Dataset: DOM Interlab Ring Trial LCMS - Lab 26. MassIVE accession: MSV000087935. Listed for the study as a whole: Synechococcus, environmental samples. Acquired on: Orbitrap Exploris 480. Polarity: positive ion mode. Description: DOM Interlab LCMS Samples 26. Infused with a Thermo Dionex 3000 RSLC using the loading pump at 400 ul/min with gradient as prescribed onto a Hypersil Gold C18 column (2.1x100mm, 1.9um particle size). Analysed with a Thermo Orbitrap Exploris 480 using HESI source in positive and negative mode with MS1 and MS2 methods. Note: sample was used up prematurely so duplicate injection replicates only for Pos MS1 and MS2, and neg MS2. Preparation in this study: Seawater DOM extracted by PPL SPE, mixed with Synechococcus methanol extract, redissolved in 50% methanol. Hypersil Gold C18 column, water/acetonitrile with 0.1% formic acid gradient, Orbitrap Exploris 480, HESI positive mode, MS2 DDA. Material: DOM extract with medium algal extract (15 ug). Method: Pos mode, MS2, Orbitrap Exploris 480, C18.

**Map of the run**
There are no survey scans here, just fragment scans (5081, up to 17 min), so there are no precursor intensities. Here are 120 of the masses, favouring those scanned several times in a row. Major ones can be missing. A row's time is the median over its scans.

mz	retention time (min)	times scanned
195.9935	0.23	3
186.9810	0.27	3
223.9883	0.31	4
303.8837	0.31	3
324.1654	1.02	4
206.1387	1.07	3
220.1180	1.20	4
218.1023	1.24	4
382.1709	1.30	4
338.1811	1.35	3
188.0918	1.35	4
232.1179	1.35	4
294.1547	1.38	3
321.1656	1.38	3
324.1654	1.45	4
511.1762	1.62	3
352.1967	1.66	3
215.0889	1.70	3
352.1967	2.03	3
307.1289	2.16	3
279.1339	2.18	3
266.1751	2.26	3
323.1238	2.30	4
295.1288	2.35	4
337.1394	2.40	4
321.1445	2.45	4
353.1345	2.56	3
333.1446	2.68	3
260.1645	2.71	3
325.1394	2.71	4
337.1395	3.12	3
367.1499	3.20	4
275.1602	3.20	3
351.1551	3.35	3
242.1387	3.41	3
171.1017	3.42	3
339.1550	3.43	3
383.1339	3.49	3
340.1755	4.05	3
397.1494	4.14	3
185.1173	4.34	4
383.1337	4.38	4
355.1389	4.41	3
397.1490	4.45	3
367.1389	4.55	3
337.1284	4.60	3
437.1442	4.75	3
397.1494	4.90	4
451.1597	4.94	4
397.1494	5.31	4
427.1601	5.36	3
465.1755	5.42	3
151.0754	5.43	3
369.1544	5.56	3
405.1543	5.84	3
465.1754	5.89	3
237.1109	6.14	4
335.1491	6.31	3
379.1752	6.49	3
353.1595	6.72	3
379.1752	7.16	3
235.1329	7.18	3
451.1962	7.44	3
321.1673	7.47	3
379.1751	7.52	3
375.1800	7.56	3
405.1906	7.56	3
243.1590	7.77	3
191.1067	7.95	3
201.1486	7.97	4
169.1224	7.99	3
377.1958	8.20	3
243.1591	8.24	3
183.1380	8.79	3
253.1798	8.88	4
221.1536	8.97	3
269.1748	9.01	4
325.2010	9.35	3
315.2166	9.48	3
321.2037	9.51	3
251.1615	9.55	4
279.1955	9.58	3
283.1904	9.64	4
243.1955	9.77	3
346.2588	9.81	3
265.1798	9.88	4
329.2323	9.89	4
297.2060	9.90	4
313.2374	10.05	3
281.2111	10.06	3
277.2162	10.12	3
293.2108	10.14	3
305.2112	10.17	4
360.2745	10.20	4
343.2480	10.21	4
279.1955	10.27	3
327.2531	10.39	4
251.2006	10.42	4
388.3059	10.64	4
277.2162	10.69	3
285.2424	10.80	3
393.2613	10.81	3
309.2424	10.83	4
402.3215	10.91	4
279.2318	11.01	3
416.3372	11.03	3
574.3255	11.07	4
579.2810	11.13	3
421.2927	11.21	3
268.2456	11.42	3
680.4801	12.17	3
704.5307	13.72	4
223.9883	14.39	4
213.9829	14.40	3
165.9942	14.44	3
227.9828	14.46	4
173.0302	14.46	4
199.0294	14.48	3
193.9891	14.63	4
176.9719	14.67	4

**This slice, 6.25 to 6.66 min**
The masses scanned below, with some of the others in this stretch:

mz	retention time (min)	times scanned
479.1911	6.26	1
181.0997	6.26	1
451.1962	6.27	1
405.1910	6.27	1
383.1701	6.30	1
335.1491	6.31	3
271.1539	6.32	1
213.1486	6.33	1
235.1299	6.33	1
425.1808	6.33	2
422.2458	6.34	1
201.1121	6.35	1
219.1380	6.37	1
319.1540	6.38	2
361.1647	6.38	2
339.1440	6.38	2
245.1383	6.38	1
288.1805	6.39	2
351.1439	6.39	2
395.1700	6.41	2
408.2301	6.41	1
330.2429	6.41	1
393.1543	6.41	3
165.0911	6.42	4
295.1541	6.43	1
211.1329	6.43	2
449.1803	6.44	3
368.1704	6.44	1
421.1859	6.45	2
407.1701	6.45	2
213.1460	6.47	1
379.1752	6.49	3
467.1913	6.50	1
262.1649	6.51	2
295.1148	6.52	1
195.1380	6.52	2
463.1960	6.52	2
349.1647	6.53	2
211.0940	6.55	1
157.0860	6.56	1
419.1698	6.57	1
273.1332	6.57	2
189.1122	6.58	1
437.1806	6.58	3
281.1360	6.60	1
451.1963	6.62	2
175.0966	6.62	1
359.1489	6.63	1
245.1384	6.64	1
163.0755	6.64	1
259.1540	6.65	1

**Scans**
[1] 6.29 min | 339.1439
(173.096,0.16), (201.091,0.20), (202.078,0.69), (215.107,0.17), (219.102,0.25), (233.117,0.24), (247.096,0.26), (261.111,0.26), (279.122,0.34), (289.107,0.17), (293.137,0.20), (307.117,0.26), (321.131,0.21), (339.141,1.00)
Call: Mass differences fit CH4O to 307.117, CH2O2 to 293.137, C2H4O2 to 279.122. Formula: undetermined. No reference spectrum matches.

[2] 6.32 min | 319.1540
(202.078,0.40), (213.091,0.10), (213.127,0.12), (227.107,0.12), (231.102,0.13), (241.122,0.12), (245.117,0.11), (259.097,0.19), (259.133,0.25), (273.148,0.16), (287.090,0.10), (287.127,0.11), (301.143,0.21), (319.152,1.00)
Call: The ion is C18H23O5+. Confidence 1.00.
Peak assignments: m/z 319.152 C18H23O5+ precursor | m/z 301.143 C18H21O4+ (H2O lost) | m/z 273.148 C17H21O3+ (CH2O2 lost) | m/z 259.133 C16H19O3+ (C2H4O2 lost) | m/z 259.097 C15H15O4+ (C3H8O lost) | m/z 245.117 C15H17O3+ (C3H6O2 lost) | m/z 241.122 C16H17O2+ (C2H6O3 lost) | m/z 231.102 C14H15O3+ (C4H8O2 lost) | m/z 227.107 C15H15O2+ (C3H8O3 lost) | m/z 213.127 C15H17O+ (C3H6O4 lost) | m/z 213.091 C14H13O2+ (C4H10O3 lost)

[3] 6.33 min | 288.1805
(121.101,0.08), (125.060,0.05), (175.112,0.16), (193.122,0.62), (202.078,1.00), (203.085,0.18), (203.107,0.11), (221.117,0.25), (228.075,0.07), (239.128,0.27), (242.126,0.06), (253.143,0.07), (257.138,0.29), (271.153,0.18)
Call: Ion C14H26NO5+, likely [M+NH4]+ of C14H22O5; structure open. Confidence 0.94.
Peak assignments: m/z 271.153 C14H23O5+ (NH3 lost) | m/z 257.138 C13H21O5+ (CH5N lost) | m/z 253.143 C14H21O4+ (H2O + NH3 lost) | m/z 239.128 C13H19O4+ | m/z 221.117 C13H17O3+ | m/z 203.107 C13H15O2+ | m/z 193.122 C12H17O2+ | m/z 175.112 C12H15O+ | m/z 125.060 C7H9O2+ (C7H17NO3 lost) | m/z 121.101 C9H13+ (C5H13NO5 lost)

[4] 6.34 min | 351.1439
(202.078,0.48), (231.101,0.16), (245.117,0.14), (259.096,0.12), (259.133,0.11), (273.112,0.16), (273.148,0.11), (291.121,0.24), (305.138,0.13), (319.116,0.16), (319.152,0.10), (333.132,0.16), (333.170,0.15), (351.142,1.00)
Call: The ion is C18H23O7+. Confidence 1.00.
Peak assignments: m/z 351.142 C18H23O7+ precursor | m/z 333.132 C18H21O6+ (H2O lost) | m/z 305.138 C17H21O5+ (CH2O2 lost) | m/z 273.148 C17H21O3+ (CH2O4 lost) | m/z 273.112 C16H17O4+ (C2H6O3 lost) | m/z 259.133 C16H19O3+ (C2H4O4 lost) | m/z 259.096 C15H15O4+ (C3H8O3 lost) | m/z 245.117 C15H17O3+ (C3H6O4 lost) | m/z 231.101 C14H15O3+ (C4H8O4 lost)

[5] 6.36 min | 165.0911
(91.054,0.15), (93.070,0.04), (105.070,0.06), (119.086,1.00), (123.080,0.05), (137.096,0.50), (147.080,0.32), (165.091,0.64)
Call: The ion is C10H13O2+. Confidence 1.00.
Peak assignments: m/z 165.091 C10H13O2+ precursor | m/z 147.080 C10H11O+ (H2O lost) | m/z 137.096 C9H13O+ (CO lost) | m/z 123.080 C8H11O+ (C2H2O lost) | m/z 119.086 C9H11+ (CH2O2 lost) | m/z 105.070 C8H9+ (C2H4O2 lost) | m/z 93.070 C7H9+ (C3H4O2 lost) | m/z 91.054 C7H7+ (C3H6O2 lost)

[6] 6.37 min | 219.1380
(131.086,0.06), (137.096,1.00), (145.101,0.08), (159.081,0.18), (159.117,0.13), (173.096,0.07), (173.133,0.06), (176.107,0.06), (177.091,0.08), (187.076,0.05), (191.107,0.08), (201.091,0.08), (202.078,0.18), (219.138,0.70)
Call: The ion is C14H19O2+. Confidence 1.00.
Peak assignments: m/z 219.138 C14H19O2+ precursor | m/z 191.107 C12H15O2+ (C2H4 lost) | m/z 177.091 C11H13O2+ (C3H6 lost) | m/z 173.133 C13H17+ (CH2O2 lost) | m/z 173.096 C12H13O+ (C2H6O lost) | m/z 159.117 C12H15+ (C2H4O2 lost) | m/z 159.081 C11H11O+ (C3H8O lost) | m/z 145.101 C11H13+ (C3H6O2 lost) | m/z 137.096 C9H13O+ (C5H6O lost) | m/z 131.086 C10H11+ (C4H8O2 lost)

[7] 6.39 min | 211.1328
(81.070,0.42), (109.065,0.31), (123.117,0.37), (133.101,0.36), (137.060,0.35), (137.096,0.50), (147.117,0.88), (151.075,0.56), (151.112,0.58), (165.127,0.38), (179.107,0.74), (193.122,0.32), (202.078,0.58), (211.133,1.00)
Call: Ion C12H19O3+, likely [M+H]+ of C12H18O3; structure open. Confidence 0.84.
Peak assignments: m/z 211.133 C12H19O3+ precursor | m/z 193.122 C12H17O2+ (H2O lost) | m/z 179.107 C11H15O2+ (CH4O lost) | m/z 165.127 C11H17O+ (CH2O2 lost) | m/z 151.112 C10H15O+ (C2H4O2 lost) | m/z 151.075 C9H11O2+ (C3H8O lost) | m/z 147.117 C11H15+ (CH2O2 + H2O lost) | m/z 137.096 C9H13O+ (C3H6O2 lost) | m/z 137.060 C8H9O2+ (C4H10O lost) | m/z 133.101 C10H13+ (C2H6O3 lost) | m/z 123.117 C9H15+ (C3H4O3 lost) | m/z 109.065 C7H9O+ (C5H10O2 lost) | m/z 81.070 C6H9+ (C6H10O3 lost)
Structure candidates for C12H18O3 [M+H]+, most likely first: Jasmonic acid, CCC=CCC1C(=O)CCC1CC(=O)O 0.14 | other 0.86

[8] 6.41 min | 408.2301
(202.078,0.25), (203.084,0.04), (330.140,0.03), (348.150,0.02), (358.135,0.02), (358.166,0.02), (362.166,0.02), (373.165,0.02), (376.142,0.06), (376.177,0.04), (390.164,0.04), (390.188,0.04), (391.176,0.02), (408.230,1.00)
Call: Formula: undetermined. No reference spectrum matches.

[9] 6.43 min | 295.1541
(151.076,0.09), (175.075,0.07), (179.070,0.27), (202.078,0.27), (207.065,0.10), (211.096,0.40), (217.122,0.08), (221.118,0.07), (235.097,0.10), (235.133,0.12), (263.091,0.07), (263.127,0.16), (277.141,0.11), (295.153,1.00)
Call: Ion C16H23O5+, likely [M+H]+ of C16H22O5; structure open. Confidence 0.75.
Peak assignments: m/z 295.153 C16H23O5+ precursor | m/z 263.127 C15H19O4+ (CH4O lost) | m/z 235.133 C14H19O3+ (C2H4O2 lost) | m/z 235.097 C13H15O4+ (C3H8O lost) | m/z 221.118 C13H17O3+ (C3H6O2 lost) | m/z 217.122 C14H17O2+ (C2H6O3 lost) | m/z 211.096 C11H15O4+ (C5H8O lost) | m/z 207.065 C11H11O4+ (C5H12O lost) | m/z 179.070 C10H11O3+ (C6H12O2 lost) | m/z 175.075 C11H11O2+ (C5H12O3 lost) | m/z 151.076 C9H11O2+ (C7H12O3 lost)

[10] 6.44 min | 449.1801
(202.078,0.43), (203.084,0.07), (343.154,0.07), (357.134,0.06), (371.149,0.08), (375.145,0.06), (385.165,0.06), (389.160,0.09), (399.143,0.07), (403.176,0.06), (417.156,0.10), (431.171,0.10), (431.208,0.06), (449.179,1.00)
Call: The ion is C23H29O9+. Confidence 0.97.
Peak assignments: m/z 449.179 C23H29O9+ precursor | m/z 431.171 C23H27O8+ (H2O lost) | m/z 403.176 C22H27O7+ (CH2O2 lost) | m/z 399.143 C22H23O7+ | m/z 389.160 C21H25O7+ (C2H4O2 lost) | m/z 385.165 C22H25O6+ (CH2O2 + H2O lost) | m/z 375.145 C20H23O7+ (C3H6O2 lost) | m/z 371.149 C21H23O6+ (C2H6O3 lost) | m/z 357.134 C20H21O6+ (C3H8O3 lost) | m/z 343.154 C20H23O5+ (C3H6O4 lost)

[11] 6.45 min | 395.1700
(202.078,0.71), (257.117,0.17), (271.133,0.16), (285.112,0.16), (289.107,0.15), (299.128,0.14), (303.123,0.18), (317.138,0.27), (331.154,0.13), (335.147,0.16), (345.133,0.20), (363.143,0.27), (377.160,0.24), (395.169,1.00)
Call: Ion C20H27O8+, likely [M+H]+ of C20H26O8; structure open. Confidence 0.91.
Peak assignments: m/z 395.169 C20H27O8+ precursor | m/z 377.160 C20H25O7+ (H2O lost) | m/z 363.143 C19H23O7+ (CH4O lost) | m/z 345.133 C19H21O6+ | m/z 331.154 C19H23O5+ (CH2O2 + H2O lost) | m/z 317.138 C18H21O5+ (C2H6O3 lost) | m/z 303.123 C17H19O5+ (C3H8O3 lost) | m/z 299.128 C18H19O4+ | m/z 289.107 C16H17O5+ (C4H10O3 lost) | m/z 285.112 C17H17O4+ | m/z 271.133 C17H19O3+ (C3H8O5 lost) | m/z 257.117 C16H17O3+ (C4H10O5 lost)

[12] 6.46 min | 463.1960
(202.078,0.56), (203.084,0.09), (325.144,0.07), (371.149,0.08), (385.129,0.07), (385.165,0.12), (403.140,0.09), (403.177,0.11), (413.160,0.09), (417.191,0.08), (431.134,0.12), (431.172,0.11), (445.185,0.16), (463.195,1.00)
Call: Ion C24H31O9+, likely [M+H]+ of C24H30O9; structure open. Confidence 0.83.
Peak assignments: m/z 463.195 C24H31O9+ precursor | m/z 445.185 C24H29O8+ (H2O lost) | m/z 417.191 C23H29O7+ (CH2O2 lost) | m/z 413.160 C23H25O7+ | m/z 403.140 C21H23O8+ (C3H8O lost) | m/z 385.165 C22H25O6+ (C2H6O3 lost) | m/z 385.129 C21H21O7+ | m/z 371.149 C21H23O6+ (C3H8O3 lost) | m/z 325.144 C20H21O4+ (C4H10O5 lost)

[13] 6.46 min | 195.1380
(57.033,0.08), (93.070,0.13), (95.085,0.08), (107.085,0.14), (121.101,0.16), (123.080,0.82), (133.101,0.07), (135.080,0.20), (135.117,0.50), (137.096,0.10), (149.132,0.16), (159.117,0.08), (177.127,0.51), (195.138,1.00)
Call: The ion is C12H19O2+. Confidence 1.00.
Peak assignments: m/z 195.138 C12H19O2+ precursor | m/z 177.127 C12H17O+ (H2O lost) | m/z 159.117 C12H15+ (2 H2O lost) | m/z 149.132 C11H17+ (CH2O2 lost) | m/z 137.096 C9H13O+ (C3H6O lost) | m/z 135.117 C10H15+ (C2H4O2 lost) | m/z 135.080 C9H11O+ (C3H8O lost) | m/z 133.101 C10H13+ (C2H6O2 lost) | m/z 123.080 C8H11O+ (C4H8O lost) | m/z 121.101 C9H13+ (C3H6O2 lost) | m/z 107.085 C8H11+ (C4H8O2 lost) | m/z 95.085 C7H11+ (C5H8O2 lost) | m/z 93.070 C7H9+ (C5H10O2 lost) | m/z 57.033 C3H5O+ (C9H14O lost)

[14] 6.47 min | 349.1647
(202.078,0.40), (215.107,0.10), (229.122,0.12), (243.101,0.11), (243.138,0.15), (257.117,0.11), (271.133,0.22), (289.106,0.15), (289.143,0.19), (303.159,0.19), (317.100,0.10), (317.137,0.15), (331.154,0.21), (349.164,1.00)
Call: The ion is C19H25O6+. Confidence 1.00.
Peak assignments: m/z 349.164 C19H25O6+ precursor | m/z 331.154 C19H23O5+ (H2O lost) | m/z 303.159 C18H23O4+ (CH2O2 lost) | m/z 289.143 C17H21O4+ (C2H4O2 lost) | m/z 289.106 C16H17O5+ (C3H8O lost) | m/z 271.133 C17H19O3+ (C2H6O3 lost) | m/z 257.117 C16H17O3+ (C3H8O3 lost) | m/z 243.138 C16H19O2+ (C3H6O4 lost) | m/z 243.101 C15H15O3+ (C4H10O3 lost) | m/z 229.122 C15H17O2+ (C4H8O4 lost) | m/z 215.107 C14H15O2+ (C5H10O4 lost)

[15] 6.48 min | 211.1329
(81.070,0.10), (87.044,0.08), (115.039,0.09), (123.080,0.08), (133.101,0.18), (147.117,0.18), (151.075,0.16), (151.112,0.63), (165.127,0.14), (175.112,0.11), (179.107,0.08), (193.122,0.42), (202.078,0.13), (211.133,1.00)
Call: The ion is C12H19O3+. Confidence 1.00.
Peak assignments: m/z 211.133 C12H19O3+ precursor | m/z 193.122 C12H17O2+ (H2O lost) | m/z 179.107 C11H15O2+ (CH4O lost) | m/z 175.112 C12H15O+ (2 H2O lost) | m/z 165.127 C11H17O+ (CH2O2 lost) | m/z 151.112 C10H15O+ (C2H4O2 lost) | m/z 151.075 C9H11O2+ (C3H8O lost) | m/z 147.117 C11H15+ (CH2O2 + H2O lost) | m/z 133.101 C10H13+ (C2H6O3 lost) | m/z 123.080 C8H11O+ (C4H8O2 lost) | m/z 115.039 C5H7O3+ (C7H12 lost) | m/z 87.044 C4H7O2+ (C8H12O lost) | m/z 81.070 C6H9+ (C6H10O3 lost)

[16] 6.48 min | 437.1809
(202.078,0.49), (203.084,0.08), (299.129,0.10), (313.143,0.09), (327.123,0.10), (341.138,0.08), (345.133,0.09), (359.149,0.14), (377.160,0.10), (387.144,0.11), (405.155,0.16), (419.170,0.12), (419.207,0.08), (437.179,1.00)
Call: The ion is C22H29O9+. Confidence 0.99.
Peak assignments: m/z 437.179 C22H29O9+ precursor | m/z 419.170 C22H27O8+ (H2O lost) | m/z 405.155 C21H25O8+ (CH4O lost) | m/z 387.144 C21H23O7+ | m/z 377.160 C20H25O7+ (C2H4O2 lost) | m/z 359.149 C20H23O6+ (C2H6O3 lost) | m/z 345.133 C19H21O6+ (C3H8O3 lost) | m/z 341.138 C20H21O5+ | m/z 327.123 C19H19O5+ | m/z 313.143 C19H21O4+ (C3H8O5 lost) | m/z 299.129 C18H19O4+ (C4H10O5 lost)

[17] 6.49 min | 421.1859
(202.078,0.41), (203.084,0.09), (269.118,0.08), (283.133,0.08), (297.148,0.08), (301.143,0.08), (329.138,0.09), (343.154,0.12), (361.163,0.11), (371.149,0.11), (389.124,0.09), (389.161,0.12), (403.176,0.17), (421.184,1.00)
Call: Ion C22H29O8+, likely [M+H]+ of C22H28O8; structure open. Confidence 0.88.
Peak assignments: m/z 421.184 C22H29O8+ precursor | m/z 403.176 C22H27O7+ (H2O lost) | m/z 371.149 C21H23O6+ | m/z 343.154 C20H23O5+ (C2H6O3 lost) | m/z 329.138 C19H21O5+ (C3H8O3 lost) | m/z 301.143 C18H21O4+ (C4H8O4 lost) | m/z 297.148 C19H21O3+ (C3H8O5 lost) | m/z 283.133 C18H19O3+ (C4H10O5 lost) | m/z 269.118 C17H17O3+ (C5H12O5 lost)

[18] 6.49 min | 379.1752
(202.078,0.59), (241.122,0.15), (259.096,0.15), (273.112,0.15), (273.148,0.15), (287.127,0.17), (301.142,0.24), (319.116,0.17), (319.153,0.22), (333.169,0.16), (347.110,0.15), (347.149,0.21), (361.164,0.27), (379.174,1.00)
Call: Ion C20H27O7+, likely [M+H]+ of C20H26O7; structure open. Confidence 0.95.
Peak assignments: m/z 379.174 C20H27O7+ precursor | m/z 361.164 C20H25O6+ (H2O lost) | m/z 347.149 C19H23O6+ (CH4O lost) | m/z 333.169 C19H25O5+ (CH2O2 lost) | m/z 301.142 C18H21O4+ (C2H6O3 lost) | m/z 287.127 C17H19O4+ (C3H8O3 lost) | m/z 273.148 C17H21O3+ (C3H6O4 lost) | m/z 273.112 C16H17O4+ (C4H10O3 lost) | m/z 259.096 C15H15O4+ (C5H12O3 lost) | m/z 241.122 C16H17O2+ (C4H10O5 lost)

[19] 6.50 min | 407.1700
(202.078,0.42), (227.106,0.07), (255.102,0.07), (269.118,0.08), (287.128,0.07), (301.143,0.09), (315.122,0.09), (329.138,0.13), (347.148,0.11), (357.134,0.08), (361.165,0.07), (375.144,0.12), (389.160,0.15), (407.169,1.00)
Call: Ion C21H27O8+, likely [M+H]+ of C21H26O8; structure open. Confidence 0.85.
Peak assignments: m/z 407.169 C21H27O8+ precursor | m/z 389.160 C21H25O7+ (H2O lost) | m/z 375.144 C20H23O7+ (CH4O lost) | m/z 361.165 C20H25O6+ (CH2O2 lost) | m/z 357.134 C20H21O6+ | m/z 347.148 C19H23O6+ (C2H4O2 lost) | m/z 329.138 C19H21O5+ (C2H6O3 lost) | m/z 301.143 C18H21O4+ (C3H6O4 lost) | m/z 287.128 C17H19O4+ (C4H8O4 lost) | m/z 269.118 C17H17O3+ (C4H10O5 lost) | m/z 255.102 C16H15O3+ (C5H12O5 lost) | m/z 227.106 C15H15O2+ (C6H12O6 lost)

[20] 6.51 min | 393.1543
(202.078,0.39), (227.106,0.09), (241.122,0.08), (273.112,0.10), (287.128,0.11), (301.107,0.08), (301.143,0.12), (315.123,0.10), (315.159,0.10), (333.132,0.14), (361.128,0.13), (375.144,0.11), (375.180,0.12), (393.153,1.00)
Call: Ion C20H25O8+, likely [M+H]+ of C20H24O8; structure open. Confidence 0.85.
Peak assignments: m/z 393.153 C20H25O8+ precursor | m/z 375.144 C20H23O7+ (H2O lost) | m/z 361.128 C19H21O7+ (CH4O lost) | m/z 315.159 C19H23O4+ (CH2O4 lost) | m/z 315.123 C18H19O5+ (C2H6O3 lost) | m/z 301.143 C18H21O4+ (C2H4O4 lost) | m/z 301.107 C17H17O5+ (C3H8O3 lost) | m/z 287.128 C17H19O4+ (C3H6O4 lost) | m/z 273.112 C16H17O4+ (C4H8O4 lost) | m/z 241.122 C16H17O2+ (C4H8O6 lost) | m/z 227.106 C15H15O2+ (C5H10O6 lost)

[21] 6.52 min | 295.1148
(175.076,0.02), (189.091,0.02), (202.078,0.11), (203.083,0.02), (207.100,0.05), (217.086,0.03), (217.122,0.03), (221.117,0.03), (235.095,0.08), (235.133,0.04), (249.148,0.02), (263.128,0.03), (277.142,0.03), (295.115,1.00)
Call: The ion is C13H20NaO6+. Another ion of the same compound would help confirm this.

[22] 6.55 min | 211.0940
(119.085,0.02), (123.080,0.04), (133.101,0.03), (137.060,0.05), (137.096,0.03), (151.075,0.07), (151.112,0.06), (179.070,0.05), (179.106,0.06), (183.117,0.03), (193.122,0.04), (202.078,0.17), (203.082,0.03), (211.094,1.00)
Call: Ion C9H16NaO4+, likely [M+Na]+ of C9H16O4; structure open.

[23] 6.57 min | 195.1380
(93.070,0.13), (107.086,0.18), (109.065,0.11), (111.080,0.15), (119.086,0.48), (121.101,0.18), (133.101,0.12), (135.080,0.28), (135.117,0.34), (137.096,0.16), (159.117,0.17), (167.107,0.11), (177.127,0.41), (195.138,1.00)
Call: The ion is C12H19O2+. Confidence 1.00.
Peak assignments: m/z 195.138 C12H19O2+ precursor | m/z 177.127 C12H17O+ (H2O lost) | m/z 167.107 C10H15O2+ (C2H4 lost) | m/z 159.117 C12H15+ (2 H2O lost) | m/z 137.096 C9H13O+ (C3H6O lost) | m/z 135.117 C10H15+ (C2H4O2 lost) | m/z 135.080 C9H11O+ (C3H8O lost) | m/z 133.101 C10H13+ (C2H6O2 lost) | m/z 121.101 C9H13+ (C3H6O2 lost) | m/z 119.086 C9H11+ (C3H8O2 lost) | m/z 111.080 C7H11O+ (C5H8O lost) | m/z 109.065 C7H9O+ (C5H10O lost) | m/z 107.086 C8H11+ (C4H8O2 lost) | m/z 93.070 C7H9+ (C5H10O2 lost)

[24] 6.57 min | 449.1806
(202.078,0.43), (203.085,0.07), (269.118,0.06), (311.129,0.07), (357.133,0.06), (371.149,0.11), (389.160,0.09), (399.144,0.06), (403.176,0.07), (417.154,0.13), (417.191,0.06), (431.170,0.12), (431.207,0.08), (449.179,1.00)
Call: The ion is C23H29O9+. Confidence 0.97.
Peak assignments: m/z 449.179 C23H29O9+ precursor | m/z 431.170 C23H27O8+ (H2O lost) | m/z 417.154 C22H25O8+ (CH4O lost) | m/z 403.176 C22H27O7+ (CH2O2 lost) | m/z 399.144 C22H23O7+ | m/z 389.160 C21H25O7+ (C2H4O2 lost) | m/z 371.149 C21H23O6+ (C2H6O3 lost) | m/z 357.133 C20H21O6+ (C3H8O3 lost) | m/z 311.129 C19H19O4+ (C4H10O5 lost) | m/z 269.118 C17H17O3+ (C6H12O6 lost)

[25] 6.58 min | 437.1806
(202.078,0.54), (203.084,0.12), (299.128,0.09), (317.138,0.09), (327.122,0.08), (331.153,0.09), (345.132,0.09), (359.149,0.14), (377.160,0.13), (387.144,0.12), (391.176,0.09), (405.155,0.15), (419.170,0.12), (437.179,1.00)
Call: The ion is C22H29O9+. Confidence 0.97.
Peak assignments: m/z 437.179 C22H29O9+ precursor | m/z 419.170 C22H27O8+ (H2O lost) | m/z 405.155 C21H25O8+ (CH4O lost) | m/z 391.176 C21H27O7+ (CH2O2 lost) | m/z 387.144 C21H23O7+ | m/z 377.160 C20H25O7+ (C2H4O2 lost) | m/z 359.149 C20H23O6+ (C2H6O3 lost) | m/z 331.153 C19H23O5+ (C3H6O4 lost) | m/z 327.122 C19H19O5+ | m/z 317.138 C18H21O5+ (C4H8O4 lost) | m/z 299.128 C18H19O4+ (C4H10O5 lost)

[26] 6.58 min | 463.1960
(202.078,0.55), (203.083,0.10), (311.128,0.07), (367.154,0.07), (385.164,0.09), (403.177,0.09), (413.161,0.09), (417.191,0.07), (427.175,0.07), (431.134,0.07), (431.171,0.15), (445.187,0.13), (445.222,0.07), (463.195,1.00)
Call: Ion C24H31O9+, likely [M+H]+ of C24H30O9; structure open. Confidence 0.84.
Peak assignments: m/z 463.195 C24H31O9+ precursor | m/z 445.187 C24H29O8+ (H2O lost) | m/z 431.171 C23H27O8+ (CH4O lost) | m/z 427.175 C24H27O7+ (2 H2O lost) | m/z 417.191 C23H29O7+ (CH2O2 lost) | m/z 385.164 C22H25O6+ (C2H6O3 lost) | m/z 367.154 C22H23O5+ | m/z 311.128 C19H19O4+ (C5H12O5 lost)

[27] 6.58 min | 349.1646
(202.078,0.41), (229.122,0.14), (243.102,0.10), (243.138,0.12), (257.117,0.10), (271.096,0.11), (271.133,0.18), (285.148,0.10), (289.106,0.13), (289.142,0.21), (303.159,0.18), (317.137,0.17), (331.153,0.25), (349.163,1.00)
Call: The ion is C19H25O6+. Confidence 1.00.
Peak assignments: m/z 349.163 C19H25O6+ precursor | m/z 331.153 C19H23O5+ (H2O lost) | m/z 303.159 C18H23O4+ (CH2O2 lost) | m/z 289.142 C17H21O4+ (C2H4O2 lost) | m/z 289.106 C16H17O5+ (C3H8O lost) | m/z 285.148 C18H21O3+ (CH2O2 + H2O lost) | m/z 271.133 C17H19O3+ (C2H6O3 lost) | m/z 271.096 C16H15O4+ | m/z 257.117 C16H17O3+ (C3H8O3 lost) | m/z 243.138 C16H19O2+ (C3H6O4 lost) | m/z 243.102 C15H15O3+ (C4H10O3 lost) | m/z 229.122 C15H17O2+ (C4H8O4 lost)

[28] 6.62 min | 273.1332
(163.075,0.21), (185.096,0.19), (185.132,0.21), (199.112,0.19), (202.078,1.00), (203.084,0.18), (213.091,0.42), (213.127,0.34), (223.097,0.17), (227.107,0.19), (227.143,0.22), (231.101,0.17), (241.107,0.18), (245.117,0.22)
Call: Tentative composition C13H21O6+. This spectrum alone may not be enough to confirm it.

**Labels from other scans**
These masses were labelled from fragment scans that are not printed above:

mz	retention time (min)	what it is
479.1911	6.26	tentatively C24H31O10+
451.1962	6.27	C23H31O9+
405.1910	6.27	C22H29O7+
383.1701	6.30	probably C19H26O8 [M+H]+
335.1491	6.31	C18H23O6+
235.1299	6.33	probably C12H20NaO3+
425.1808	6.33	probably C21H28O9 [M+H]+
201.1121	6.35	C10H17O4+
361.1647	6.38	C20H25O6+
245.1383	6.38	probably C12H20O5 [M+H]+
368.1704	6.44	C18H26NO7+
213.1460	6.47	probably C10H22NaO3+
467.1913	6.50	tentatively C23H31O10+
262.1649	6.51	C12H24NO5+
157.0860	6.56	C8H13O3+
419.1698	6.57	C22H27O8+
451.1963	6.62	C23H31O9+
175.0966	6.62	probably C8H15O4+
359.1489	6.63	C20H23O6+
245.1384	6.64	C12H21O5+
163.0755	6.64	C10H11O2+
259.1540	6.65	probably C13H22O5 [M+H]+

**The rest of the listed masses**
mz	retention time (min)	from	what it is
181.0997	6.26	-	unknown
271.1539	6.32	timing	probably [M+H]+ of the molecule that gives 288.1805 (C14H22O5)
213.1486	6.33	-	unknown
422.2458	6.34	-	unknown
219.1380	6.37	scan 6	C14H19O2+
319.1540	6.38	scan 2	C18H23O5+
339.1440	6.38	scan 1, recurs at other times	unknown (perhaps background, or a peak's tail)
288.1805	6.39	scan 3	probably C14H22O5 [M+NH4]+
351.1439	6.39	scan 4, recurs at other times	C18H23O7+ (perhaps background, or a peak's tail)
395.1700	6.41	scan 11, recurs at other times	probably C20H26O8 [M+H]+ (perhaps background, or a peak's tail)
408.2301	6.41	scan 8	unknown
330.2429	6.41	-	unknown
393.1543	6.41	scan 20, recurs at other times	probably C20H24O8 [M+H]+ (perhaps background, or a peak's tail)
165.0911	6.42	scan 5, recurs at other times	C10H13O2+ (perhaps background, or a peak's tail)
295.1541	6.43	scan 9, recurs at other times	probably C16H22O5 [M+H]+ (perhaps background, or a peak's tail)
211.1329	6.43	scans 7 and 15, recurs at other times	probably C12H18O3 [M+H]+ (perhaps background, or a peak's tail)
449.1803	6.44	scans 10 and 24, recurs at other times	C23H29O9+ (perhaps background, or a peak's tail)
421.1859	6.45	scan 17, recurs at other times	probably C22H28O8 [M+H]+ (perhaps background, or a peak's tail)
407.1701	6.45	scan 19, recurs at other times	probably C21H26O8 [M+H]+ (perhaps background, or a peak's tail)
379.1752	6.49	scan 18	probably C20H26O7 [M+H]+
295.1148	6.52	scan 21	probably C13H20NaO6+
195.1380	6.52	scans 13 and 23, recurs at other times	C12H19O2+ (perhaps background, or a peak's tail)
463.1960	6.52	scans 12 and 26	probably C24H30O9 [M+H]+
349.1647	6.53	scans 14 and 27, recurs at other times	C19H25O6+ (perhaps background, or a peak's tail)
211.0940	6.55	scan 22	probably C9H16O4 [M+Na]+
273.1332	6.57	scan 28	tentatively C13H21O6+
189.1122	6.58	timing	probably [M+H]+ of the molecule that gives 211.0940 (C9H16O4)
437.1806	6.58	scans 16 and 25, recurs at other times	C22H29O9+ (perhaps background, or a peak's tail)
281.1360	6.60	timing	probably [M+Na]+ of the molecule that gives 259.1540 (C13H22O5)

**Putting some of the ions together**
- At 6.39 min, 2 masses probably come from one molecule, C14H22O5: 288.1805 [M+NH4]+ and 271.1539 [M+H]+.
- At 6.55 min, 2 masses probably come from one molecule, C9H16O4: 211.0940 [M+Na]+ and 189.1122 [M+H]+.
- At 6.65 min, 2 masses probably come from one molecule, C13H22O5: 259.1540 [M+H]+ and 281.1360 [M+Na]+.